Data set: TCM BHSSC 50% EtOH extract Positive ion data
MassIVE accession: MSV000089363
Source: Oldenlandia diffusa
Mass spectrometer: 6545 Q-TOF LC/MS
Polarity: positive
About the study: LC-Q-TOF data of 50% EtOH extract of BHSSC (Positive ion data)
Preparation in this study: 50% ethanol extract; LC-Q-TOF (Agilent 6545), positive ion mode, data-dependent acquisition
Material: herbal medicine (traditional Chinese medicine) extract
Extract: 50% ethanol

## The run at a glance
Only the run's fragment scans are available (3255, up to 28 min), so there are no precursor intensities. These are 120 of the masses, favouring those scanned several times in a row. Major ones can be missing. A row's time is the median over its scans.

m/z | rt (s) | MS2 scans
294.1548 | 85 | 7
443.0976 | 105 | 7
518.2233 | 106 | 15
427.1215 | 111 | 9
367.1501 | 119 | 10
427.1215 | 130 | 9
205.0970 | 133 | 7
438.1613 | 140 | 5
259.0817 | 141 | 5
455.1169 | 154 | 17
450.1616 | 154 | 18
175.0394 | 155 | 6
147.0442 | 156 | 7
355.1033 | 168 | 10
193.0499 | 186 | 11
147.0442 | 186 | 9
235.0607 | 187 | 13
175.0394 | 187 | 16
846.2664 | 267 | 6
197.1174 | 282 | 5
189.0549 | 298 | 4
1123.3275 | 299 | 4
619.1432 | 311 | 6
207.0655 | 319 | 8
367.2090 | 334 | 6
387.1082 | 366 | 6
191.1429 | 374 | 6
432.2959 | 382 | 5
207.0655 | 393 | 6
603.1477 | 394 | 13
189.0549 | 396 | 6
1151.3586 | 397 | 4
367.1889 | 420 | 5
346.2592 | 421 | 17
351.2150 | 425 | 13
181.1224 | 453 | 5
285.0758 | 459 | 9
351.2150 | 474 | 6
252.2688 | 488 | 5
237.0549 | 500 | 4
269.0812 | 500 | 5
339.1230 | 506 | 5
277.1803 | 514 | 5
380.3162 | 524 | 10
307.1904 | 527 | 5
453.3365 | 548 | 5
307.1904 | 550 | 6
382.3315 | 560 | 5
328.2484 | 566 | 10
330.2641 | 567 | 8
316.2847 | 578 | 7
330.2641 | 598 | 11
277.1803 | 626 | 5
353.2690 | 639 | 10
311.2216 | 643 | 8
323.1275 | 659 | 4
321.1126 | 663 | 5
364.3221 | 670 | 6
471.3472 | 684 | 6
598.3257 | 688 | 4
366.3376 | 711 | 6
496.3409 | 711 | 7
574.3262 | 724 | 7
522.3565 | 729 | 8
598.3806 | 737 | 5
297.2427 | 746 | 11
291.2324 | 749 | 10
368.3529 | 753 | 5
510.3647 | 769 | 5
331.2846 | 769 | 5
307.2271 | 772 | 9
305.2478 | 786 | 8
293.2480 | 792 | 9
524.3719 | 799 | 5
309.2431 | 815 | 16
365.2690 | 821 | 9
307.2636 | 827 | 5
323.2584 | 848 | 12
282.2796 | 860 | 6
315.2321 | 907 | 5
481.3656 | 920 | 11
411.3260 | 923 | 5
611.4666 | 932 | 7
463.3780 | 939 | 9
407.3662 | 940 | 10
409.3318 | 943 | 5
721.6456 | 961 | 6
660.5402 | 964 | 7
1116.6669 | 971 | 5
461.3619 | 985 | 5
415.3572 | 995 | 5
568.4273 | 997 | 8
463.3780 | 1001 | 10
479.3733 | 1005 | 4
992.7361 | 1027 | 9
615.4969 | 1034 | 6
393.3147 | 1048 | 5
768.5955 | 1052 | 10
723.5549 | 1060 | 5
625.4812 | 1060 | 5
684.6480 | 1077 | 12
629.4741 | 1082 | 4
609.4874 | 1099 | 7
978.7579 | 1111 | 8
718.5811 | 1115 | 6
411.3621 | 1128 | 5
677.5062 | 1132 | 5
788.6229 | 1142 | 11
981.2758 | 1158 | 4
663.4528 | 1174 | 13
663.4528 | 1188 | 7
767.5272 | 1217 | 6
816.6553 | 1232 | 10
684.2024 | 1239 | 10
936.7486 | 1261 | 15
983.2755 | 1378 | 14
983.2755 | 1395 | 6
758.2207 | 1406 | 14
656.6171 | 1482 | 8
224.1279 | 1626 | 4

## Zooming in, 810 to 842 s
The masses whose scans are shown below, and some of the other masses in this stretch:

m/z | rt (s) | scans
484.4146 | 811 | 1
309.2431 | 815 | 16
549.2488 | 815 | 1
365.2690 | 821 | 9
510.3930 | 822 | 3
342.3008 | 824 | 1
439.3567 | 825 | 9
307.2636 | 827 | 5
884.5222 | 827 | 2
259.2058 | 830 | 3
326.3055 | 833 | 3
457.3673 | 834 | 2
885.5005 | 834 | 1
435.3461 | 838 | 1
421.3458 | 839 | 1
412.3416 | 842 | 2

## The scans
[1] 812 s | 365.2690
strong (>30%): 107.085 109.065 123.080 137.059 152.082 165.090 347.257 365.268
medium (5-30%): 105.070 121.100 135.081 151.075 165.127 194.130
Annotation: The ion is C22H37O4+. Confidence 0.99.
Fragment ions: 105.070 C8H9+ | 107.085 C8H11+ | 109.065 C7H9O+ | 123.080 C8H11O+ | 135.081 C9H11O+ | 137.059 C8H9O2+ | 151.075 C9H11O2+ | 152.082 C9H12O2+• | 165.090 C10H13O2+ | 165.127 C11H17O+ | 194.130 C12H18O2+• | 347.257 C22H35O3+ loss of H2O | 365.268 C22H37O4+ precursor

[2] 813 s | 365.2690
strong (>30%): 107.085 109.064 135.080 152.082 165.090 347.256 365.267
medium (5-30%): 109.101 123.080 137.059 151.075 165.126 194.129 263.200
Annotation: The ion is C22H37O4+. Confidence 1.00.
Fragment ions: 107.085 C8H11+ | 109.064 C7H9O+ | 109.101 C8H13+ | 123.080 C8H11O+ | 135.080 C9H11O+ | 137.059 C8H9O2+ | 151.075 C9H11O2+ | 165.090 C10H13O2+ | 194.129 C12H18O2+• | 263.200 C17H27O2+ | 347.256 C22H35O3+ loss of H2O | 365.267 C22H37O4+ precursor

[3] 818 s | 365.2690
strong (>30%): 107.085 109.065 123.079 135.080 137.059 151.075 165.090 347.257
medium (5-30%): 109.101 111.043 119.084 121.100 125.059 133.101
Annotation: The ion is C22H37O4+. Confidence 1.00.
Fragment ions: 107.085 C8H11+ | 109.065 C7H9O+ | 109.101 C8H13+ | 111.043 C6H7O2+ | 119.084 C9H11+ | 123.079 C8H11O+ | 125.059 C7H9O2+ | 135.080 C9H11O+ | 137.059 C8H9O2+ | 151.075 C9H11O2+ | 165.090 C10H13O2+ | 347.257 C22H35O3+ loss of H2O

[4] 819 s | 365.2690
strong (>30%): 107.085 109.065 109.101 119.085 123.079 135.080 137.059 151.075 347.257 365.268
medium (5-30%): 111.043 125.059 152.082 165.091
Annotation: The ion is C22H37O4+. Confidence 1.00.
Fragment ions: 107.085 C8H11+ | 109.065 C7H9O+ | 109.101 C8H13+ | 111.043 C6H7O2+ | 119.085 C9H11+ | 123.079 C8H11O+ | 125.059 C7H9O2+ | 135.080 C9H11O+ | 137.059 C8H9O2+ | 151.075 C9H11O2+ | 152.082 C9H12O2+• | 165.091 C10H13O2+ | 347.257 C22H35O3+ loss of H2O | 365.268 C22H37O4+ precursor

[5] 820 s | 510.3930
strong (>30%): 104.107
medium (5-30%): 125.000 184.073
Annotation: Probably LPC O-18:0, C26H56NO6P, as [M+H]+. Confidence 0.76.
Fragment ions: 104.107 C5H14NO+ | 125.000 C2H6O4P+ | 184.073 C5H15NO4P+

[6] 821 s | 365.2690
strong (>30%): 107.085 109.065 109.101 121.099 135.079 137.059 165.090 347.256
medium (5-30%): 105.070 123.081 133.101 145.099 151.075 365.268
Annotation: The ion is C22H37O4+. Confidence 1.00.
Fragment ions: 105.070 C8H9+ | 107.085 C8H11+ | 109.065 C7H9O+ | 109.101 C8H13+ | 137.059 C8H9O2+ | 151.075 C9H11O2+ | 165.090 C10H13O2+ | 347.256 C22H35O3+ loss of H2O | 365.268 C22H37O4+ precursor

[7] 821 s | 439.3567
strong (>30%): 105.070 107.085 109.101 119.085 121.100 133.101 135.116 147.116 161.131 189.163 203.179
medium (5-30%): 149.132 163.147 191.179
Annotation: The ion is C30H47O2+. Confidence 1.00.
Fragment ions: 105.070 C8H9+ | 107.085 C8H11+ | 109.101 C8H13+ | 119.085 C9H11+ | 135.116 C10H15+ | 147.116 C11H15+ | 149.132 C11H17+ | 161.131 C12H17+ | 163.147 C12H19+ | 189.163 C14H21+ | 191.179 C14H23+ | 203.179 C15H23+

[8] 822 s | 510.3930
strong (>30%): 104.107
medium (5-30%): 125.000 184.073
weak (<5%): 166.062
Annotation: Probably LPC O-18:0, C26H56NO6P, as [M+H]+. Confidence 0.76.
Fragment ions: 104.107 C5H14NO+ | 125.000 C2H6O4P+ | 166.062 C5H13NO3P+ | 184.073 C5H15NO4P+

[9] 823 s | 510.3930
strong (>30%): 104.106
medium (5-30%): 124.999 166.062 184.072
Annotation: Probably LPC O-18:0, C26H56NO6P, as [M+H]+. Confidence 0.76.
Fragment ions: 104.106 C5H14NO+ | 124.999 C2H6O4P+ | 166.062 C5H13NO3P+ | 184.072 C5H15NO4P+

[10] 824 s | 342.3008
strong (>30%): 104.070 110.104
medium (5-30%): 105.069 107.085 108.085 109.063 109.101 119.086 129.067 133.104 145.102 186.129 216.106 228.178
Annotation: Ion C20H40NO3+, likely [M+H]+ of C20H39NO3; structure open. Confidence 0.72.
Fragment ions: 104.070 C4H10NO2+ | 105.069 C8H9+ | 107.085 C8H11+ | 109.101 C8H13+ | 145.102 C11H13+

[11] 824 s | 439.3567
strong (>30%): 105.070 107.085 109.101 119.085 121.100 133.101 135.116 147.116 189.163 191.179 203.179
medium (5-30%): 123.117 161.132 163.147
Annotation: The ion is C30H47O2+. Confidence 1.00.
Fragment ions: 105.070 C8H9+ | 107.085 C8H11+ | 109.101 C8H13+ | 119.085 C9H11+ | 123.117 C9H15+ | 135.116 C10H15+ | 147.116 C11H15+ | 161.132 C12H17+ | 163.147 C12H19+ | 189.163 C14H21+ | 191.179 C14H23+ | 203.179 C15H23+

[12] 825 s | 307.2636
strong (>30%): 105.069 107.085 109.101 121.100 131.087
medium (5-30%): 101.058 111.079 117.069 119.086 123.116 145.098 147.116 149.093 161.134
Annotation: The ion is C20H35O2+. Confidence 1.00.
Fragment ions: 105.069 C8H9+ | 107.085 C8H11+ | 109.101 C8H13+ | 117.069 C9H9+ | 123.116 C9H15+ | 147.116 C11H15+

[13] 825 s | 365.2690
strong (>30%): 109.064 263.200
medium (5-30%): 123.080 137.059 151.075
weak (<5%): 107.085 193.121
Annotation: The ion is C22H37O4+. Confidence 0.95.
Fragment ions: 107.085 C8H11+ | 109.064 C7H9O+ | 123.080 C8H11O+ | 137.059 C8H9O2+ | 151.075 C9H11O2+ | 193.121 C12H17O2+ | 263.200 C17H27O2+

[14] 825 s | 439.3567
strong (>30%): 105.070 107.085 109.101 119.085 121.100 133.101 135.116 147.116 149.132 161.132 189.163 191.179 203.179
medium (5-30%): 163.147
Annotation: The ion is C30H47O2+. Confidence 1.00.
Fragment ions: 105.070 C8H9+ | 107.085 C8H11+ | 109.101 C8H13+ | 119.085 C9H11+ | 135.116 C10H15+ | 147.116 C11H15+ | 149.132 C11H17+ | 161.132 C12H17+ | 163.147 C12H19+ | 189.163 C14H21+ | 191.179 C14H23+ | 203.179 C15H23+

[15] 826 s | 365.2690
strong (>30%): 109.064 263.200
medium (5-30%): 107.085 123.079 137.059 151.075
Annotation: The ion is C22H37O4+. Confidence 0.95.
Fragment ions: 107.085 C8H11+ | 109.064 C7H9O+ | 123.079 C8H11O+ | 137.059 C8H9O2+ | 151.075 C9H11O2+ | 263.200 C17H27O2+

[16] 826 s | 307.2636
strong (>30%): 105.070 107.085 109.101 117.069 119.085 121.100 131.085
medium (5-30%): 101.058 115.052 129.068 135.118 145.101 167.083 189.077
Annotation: The ion is C20H35O2+. Confidence 1.00.
Fragment ions: 105.070 C8H9+ | 107.085 C8H11+ | 109.101 C8H13+ | 117.069 C9H9+ | 119.085 C9H11+ | 131.085 C10H11+ | 145.101 C11H13+

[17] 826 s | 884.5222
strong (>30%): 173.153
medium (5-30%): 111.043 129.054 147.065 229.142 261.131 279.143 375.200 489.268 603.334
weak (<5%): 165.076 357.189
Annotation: [M+NH4]+ of C42H74O18; a weak lead is CCC(C)C(O)C(=O)OC(C(=O)OC(C(=O)OCC(O)C(O)C(O)C(O)COC(=O)C(OC(=O)C(OC(=O)C(O)C(C)CC)C(C)CC)C(C)CC)C(C)CC)C(C)CC or something close to it. Confidence 0.52.
Structure candidates for C42H74O18 [M+NH4]+, most likely first: 0.15 CCC(C)C(O)C(=O)OC(C(=O)OC(C(=O)OCC(O)C(O)C(O)C(O)COC(=O)C(OC(=O)C(OC(=O)C(O)C(C)CC)C(C)CC)C(C)CC)C(C)CC)C(C)CC | 0.05 CCC(C)C(O)C(=O)OC(C(=O)OC(C(=O)OC(C(=O)OC(C(=O)OC(C(=O)OCC(O)C(O)C(O)C(O)CO)C(C)CC)C(C)CC)C(C)CC)C(C)CC)C(C)CC (in silico) | 0.80 other
Fragment ions: 111.043 C6H7O2+ | 129.054 C6H9O3+ | 147.065 C6H11O4+ | 173.153 C10H21O2+ | 229.142 C12H21O4+ | 261.131 C12H21O6+ | 279.143 C12H23O7+ | 357.189 C18H29O7+ | 375.200 C18H31O8+ | 489.268 C24H41O10+ | 603.334 C30H51O12+

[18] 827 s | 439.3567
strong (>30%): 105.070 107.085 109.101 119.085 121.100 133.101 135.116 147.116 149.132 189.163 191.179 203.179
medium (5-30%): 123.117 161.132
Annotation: The ion is C30H47O2+. Confidence 1.00.
Fragment ions: 105.070 C8H9+ | 107.085 C8H11+ | 109.101 C8H13+ | 119.085 C9H11+ | 123.117 C9H15+ | 135.116 C10H15+ | 147.116 C11H15+ | 149.132 C11H17+ | 161.132 C12H17+ | 189.163 C14H21+ | 191.179 C14H23+ | 203.179 C15H23+

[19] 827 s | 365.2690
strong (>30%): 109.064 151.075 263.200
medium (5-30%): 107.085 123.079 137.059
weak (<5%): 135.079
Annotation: The ion is C22H37O4+. Confidence 0.95.
Fragment ions: 107.085 C8H11+ | 109.064 C7H9O+ | 123.079 C8H11O+ | 135.079 C9H11O+ | 137.059 C8H9O2+ | 151.075 C9H11O2+ | 263.200 C17H27O2+

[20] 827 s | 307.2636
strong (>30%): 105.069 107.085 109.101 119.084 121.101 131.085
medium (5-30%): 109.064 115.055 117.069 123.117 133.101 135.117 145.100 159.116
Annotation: The ion is C20H35O2+. Confidence 1.00.
Fragment ions: 105.069 C8H9+ | 107.085 C8H11+ | 109.064 C7H9O+ | 109.101 C8H13+ | 117.069 C9H9+ | 119.084 C9H11+ | 123.117 C9H15+ | 131.085 C10H11+ | 135.117 C10H15+ | 145.100 C11H13+ | 159.116 C12H15+

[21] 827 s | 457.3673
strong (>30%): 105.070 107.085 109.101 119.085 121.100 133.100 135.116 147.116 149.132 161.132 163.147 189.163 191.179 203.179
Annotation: The ion is C30H49O3+. Confidence 1.00.
Fragment ions: 105.070 C8H9+ | 107.085 C8H11+ | 109.101 C8H13+ | 119.085 C9H11+ | 135.116 C10H15+ | 147.116 C11H15+ | 149.132 C11H17+ | 161.132 C12H17+ | 163.147 C12H19+ | 189.163 C14H21+ | 191.179 C14H23+ | 203.179 C15H23+

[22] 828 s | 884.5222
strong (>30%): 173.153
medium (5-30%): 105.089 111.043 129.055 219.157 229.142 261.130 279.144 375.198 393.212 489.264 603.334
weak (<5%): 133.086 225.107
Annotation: [M+NH4]+ of C42H74O18; a weak lead is CCC(C)C(O)C(=O)OC(C(=O)OC(C(=O)OCC(O)C(O)C(O)C(O)COC(=O)C(OC(=O)C(OC(=O)C(O)C(C)CC)C(C)CC)C(C)CC)C(C)CC)C(C)CC or something close to it. Confidence 0.52.
Structure candidates for C42H74O18 [M+NH4]+, most likely first: 0.15 CCC(C)C(O)C(=O)OC(C(=O)OC(C(=O)OCC(O)C(O)C(O)C(O)COC(=O)C(OC(=O)C(OC(=O)C(O)C(C)CC)C(C)CC)C(C)CC)C(C)CC)C(C)CC | 0.05 CCC(C)C(O)C(=O)OC(C(=O)OC(C(=O)OC(C(=O)OC(C(=O)OC(C(=O)OCC(O)C(O)C(O)C(O)CO)C(C)CC)C(C)CC)C(C)CC)C(C)CC)C(C)CC (in silico) | 0.80 other
Fragment ions: 111.043 C6H7O2+ | 129.055 C6H9O3+ | 173.153 C10H21O2+ | 229.142 C12H21O4+ | 279.144 C12H23O7+ | 375.198 C18H31O8+ | 393.212 C18H33O9+ | 603.334 C30H51O12+

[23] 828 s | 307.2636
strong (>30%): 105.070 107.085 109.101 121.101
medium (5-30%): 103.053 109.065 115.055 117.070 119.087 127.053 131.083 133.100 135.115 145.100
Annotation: The ion is C20H35O2+. Confidence 1.00.
Fragment ions: 105.070 C8H9+ | 107.085 C8H11+ | 109.065 C7H9O+ | 109.101 C8H13+ | 117.070 C9H9+ | 145.100 C11H13+

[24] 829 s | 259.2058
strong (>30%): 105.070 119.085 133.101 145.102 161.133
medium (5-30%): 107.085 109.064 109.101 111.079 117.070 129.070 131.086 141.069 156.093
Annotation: The ion is C18H27O+. A better scan would help confirm this. Confidence 0.97.
Fragment ions: 105.070 C8H9+ | 107.085 C8H11+ | 109.064 C7H9O+ | 109.101 C8H13+ | 111.079 C7H11O+ | 117.070 C9H9+ | 119.085 C9H11+ | 129.070 C10H9+ | 131.086 C10H11+ | 141.069 C11H9+ | 145.102 C11H13+ | 156.093 C12H12+• | 161.133 C12H17+ loss of C6H10O

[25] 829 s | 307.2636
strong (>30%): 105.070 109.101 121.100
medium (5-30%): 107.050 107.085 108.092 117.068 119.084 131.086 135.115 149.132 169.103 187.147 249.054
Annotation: The ion is C20H35O2+. Confidence 1.00.
Fragment ions: 105.070 C8H9+ | 107.085 C8H11+ | 109.101 C8H13+ | 119.084 C9H11+ | 149.132 C11H17+

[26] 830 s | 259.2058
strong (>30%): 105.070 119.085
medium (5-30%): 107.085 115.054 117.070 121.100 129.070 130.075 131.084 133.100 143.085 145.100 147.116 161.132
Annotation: The ion is C18H27O+. Confidence 1.00.
Fragment ions: 105.070 C8H9+ | 107.085 C8H11+ | 115.054 C9H7+ | 117.070 C9H9+ | 119.085 C9H11+ | 129.070 C10H9+ | 131.084 C10H11+ | 143.085 C11H11+ | 147.116 C11H15+ | 161.132 C12H17+ loss of C6H10O

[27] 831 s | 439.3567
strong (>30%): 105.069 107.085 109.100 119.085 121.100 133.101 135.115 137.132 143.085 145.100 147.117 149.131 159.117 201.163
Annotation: The ion is C30H47O2+. Confidence 1.00.
Fragment ions: 105.069 C8H9+ | 107.085 C8H11+ | 109.100 C8H13+ | 119.085 C9H11+ | 135.115 C10H15+ | 137.132 C10H17+ | 143.085 C11H11+ | 145.100 C11H13+ | 147.117 C11H15+ | 159.117 C12H15+ | 201.163 C15H21+

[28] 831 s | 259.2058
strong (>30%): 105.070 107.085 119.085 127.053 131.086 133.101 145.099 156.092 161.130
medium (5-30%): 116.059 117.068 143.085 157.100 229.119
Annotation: The ion is C18H27O+. Confidence 1.00.
Structure candidates for C18H26O [M+H]+, most likely first: 0.20 Tonalide, CC(=O)c1cc2c(cc1C)C(C)(C)C(C)CC2(C)C | 0.08 CC(C=CC=C(C)C1=C(C)CCCC1(C)C)=CC=O | 0.03 traseolide, CC(=O)c1cc2c(cc1C)C(C)(C)C(C)C2C(C)C | 0.69 other
Fragment ions: 105.070 C8H9+ | 107.085 C8H11+ | 119.085 C9H11+ | 131.086 C10H11+ | 143.085 C11H11+ | 156.092 C12H12+• | 157.100 C12H13+

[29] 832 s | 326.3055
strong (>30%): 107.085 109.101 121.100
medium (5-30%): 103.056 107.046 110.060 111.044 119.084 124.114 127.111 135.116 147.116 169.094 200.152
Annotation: The ion is C20H40NO2+. Confidence 0.99.
Fragment ions: 107.085 C8H11+ | 109.101 C8H13+ | 111.044 C6H7O2+ | 119.084 C9H11+ | 127.111 C8H15O+ | 135.116 C10H15+ | 147.116 C11H15+

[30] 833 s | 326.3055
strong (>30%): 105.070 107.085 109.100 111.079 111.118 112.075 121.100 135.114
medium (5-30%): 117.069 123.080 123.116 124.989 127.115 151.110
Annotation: The ion is C20H40NO2+. Confidence 1.00.
Fragment ions: 105.070 C8H9+ | 107.085 C8H11+ | 109.100 C8H13+ | 112.075 C6H10NO+ | 117.069 C9H9+ | 123.080 C8H11O+ | 123.116 C9H15+

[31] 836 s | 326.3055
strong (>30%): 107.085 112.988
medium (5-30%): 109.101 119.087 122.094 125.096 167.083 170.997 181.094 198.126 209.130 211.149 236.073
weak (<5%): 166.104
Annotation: The ion is C20H40NO2+. Much of the strong signal is not assigned to this ion.

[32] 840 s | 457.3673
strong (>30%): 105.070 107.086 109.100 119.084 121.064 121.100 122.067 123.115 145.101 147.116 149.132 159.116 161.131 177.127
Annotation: The ion is C30H49O3+. Confidence 1.00. Class: Prenol lipids.
Fragment ions: 105.070 C8H9+ | 107.086 C8H11+ | 109.100 C8H13+ | 119.084 C9H11+ | 121.064 C8H9O+ | 145.101 C11H13+ | 147.116 C11H15+ | 149.132 C11H17+ | 159.116 C12H15+ | 161.131 C12H17+ | 177.127 C12H17O+

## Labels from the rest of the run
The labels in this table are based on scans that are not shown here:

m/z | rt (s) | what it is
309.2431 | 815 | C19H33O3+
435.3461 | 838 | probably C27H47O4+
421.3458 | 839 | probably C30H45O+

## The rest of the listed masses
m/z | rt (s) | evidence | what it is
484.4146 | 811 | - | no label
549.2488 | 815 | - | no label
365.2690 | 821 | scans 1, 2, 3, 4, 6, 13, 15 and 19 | C22H37O4+
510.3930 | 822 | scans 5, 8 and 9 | likely LPC O-18:0, C26H56NO6P [M+H]+
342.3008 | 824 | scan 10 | probably C20H39NO3 [M+H]+
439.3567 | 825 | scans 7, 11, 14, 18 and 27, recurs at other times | C30H47O2+ (perhaps background, or a peak's tail)
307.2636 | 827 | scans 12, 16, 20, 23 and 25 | C20H35O2+
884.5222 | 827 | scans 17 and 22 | tentatively CCC(C)C(O)C(=O)OC(C(=O)OC(C(=O)OCC(O)C(O)C(O)C(O)COC(=O)C(OC(=O)C(OC(=O)C(O)C(C)CC)C(C)CC)C(C)CC)C(C)CC)C(C)CC or an isomer, C42H74O18 [M+NH4]+
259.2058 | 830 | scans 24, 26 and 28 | probably C18H27O+
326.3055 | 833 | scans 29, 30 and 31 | C20H40NO2+
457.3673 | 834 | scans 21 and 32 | C30H49O3+
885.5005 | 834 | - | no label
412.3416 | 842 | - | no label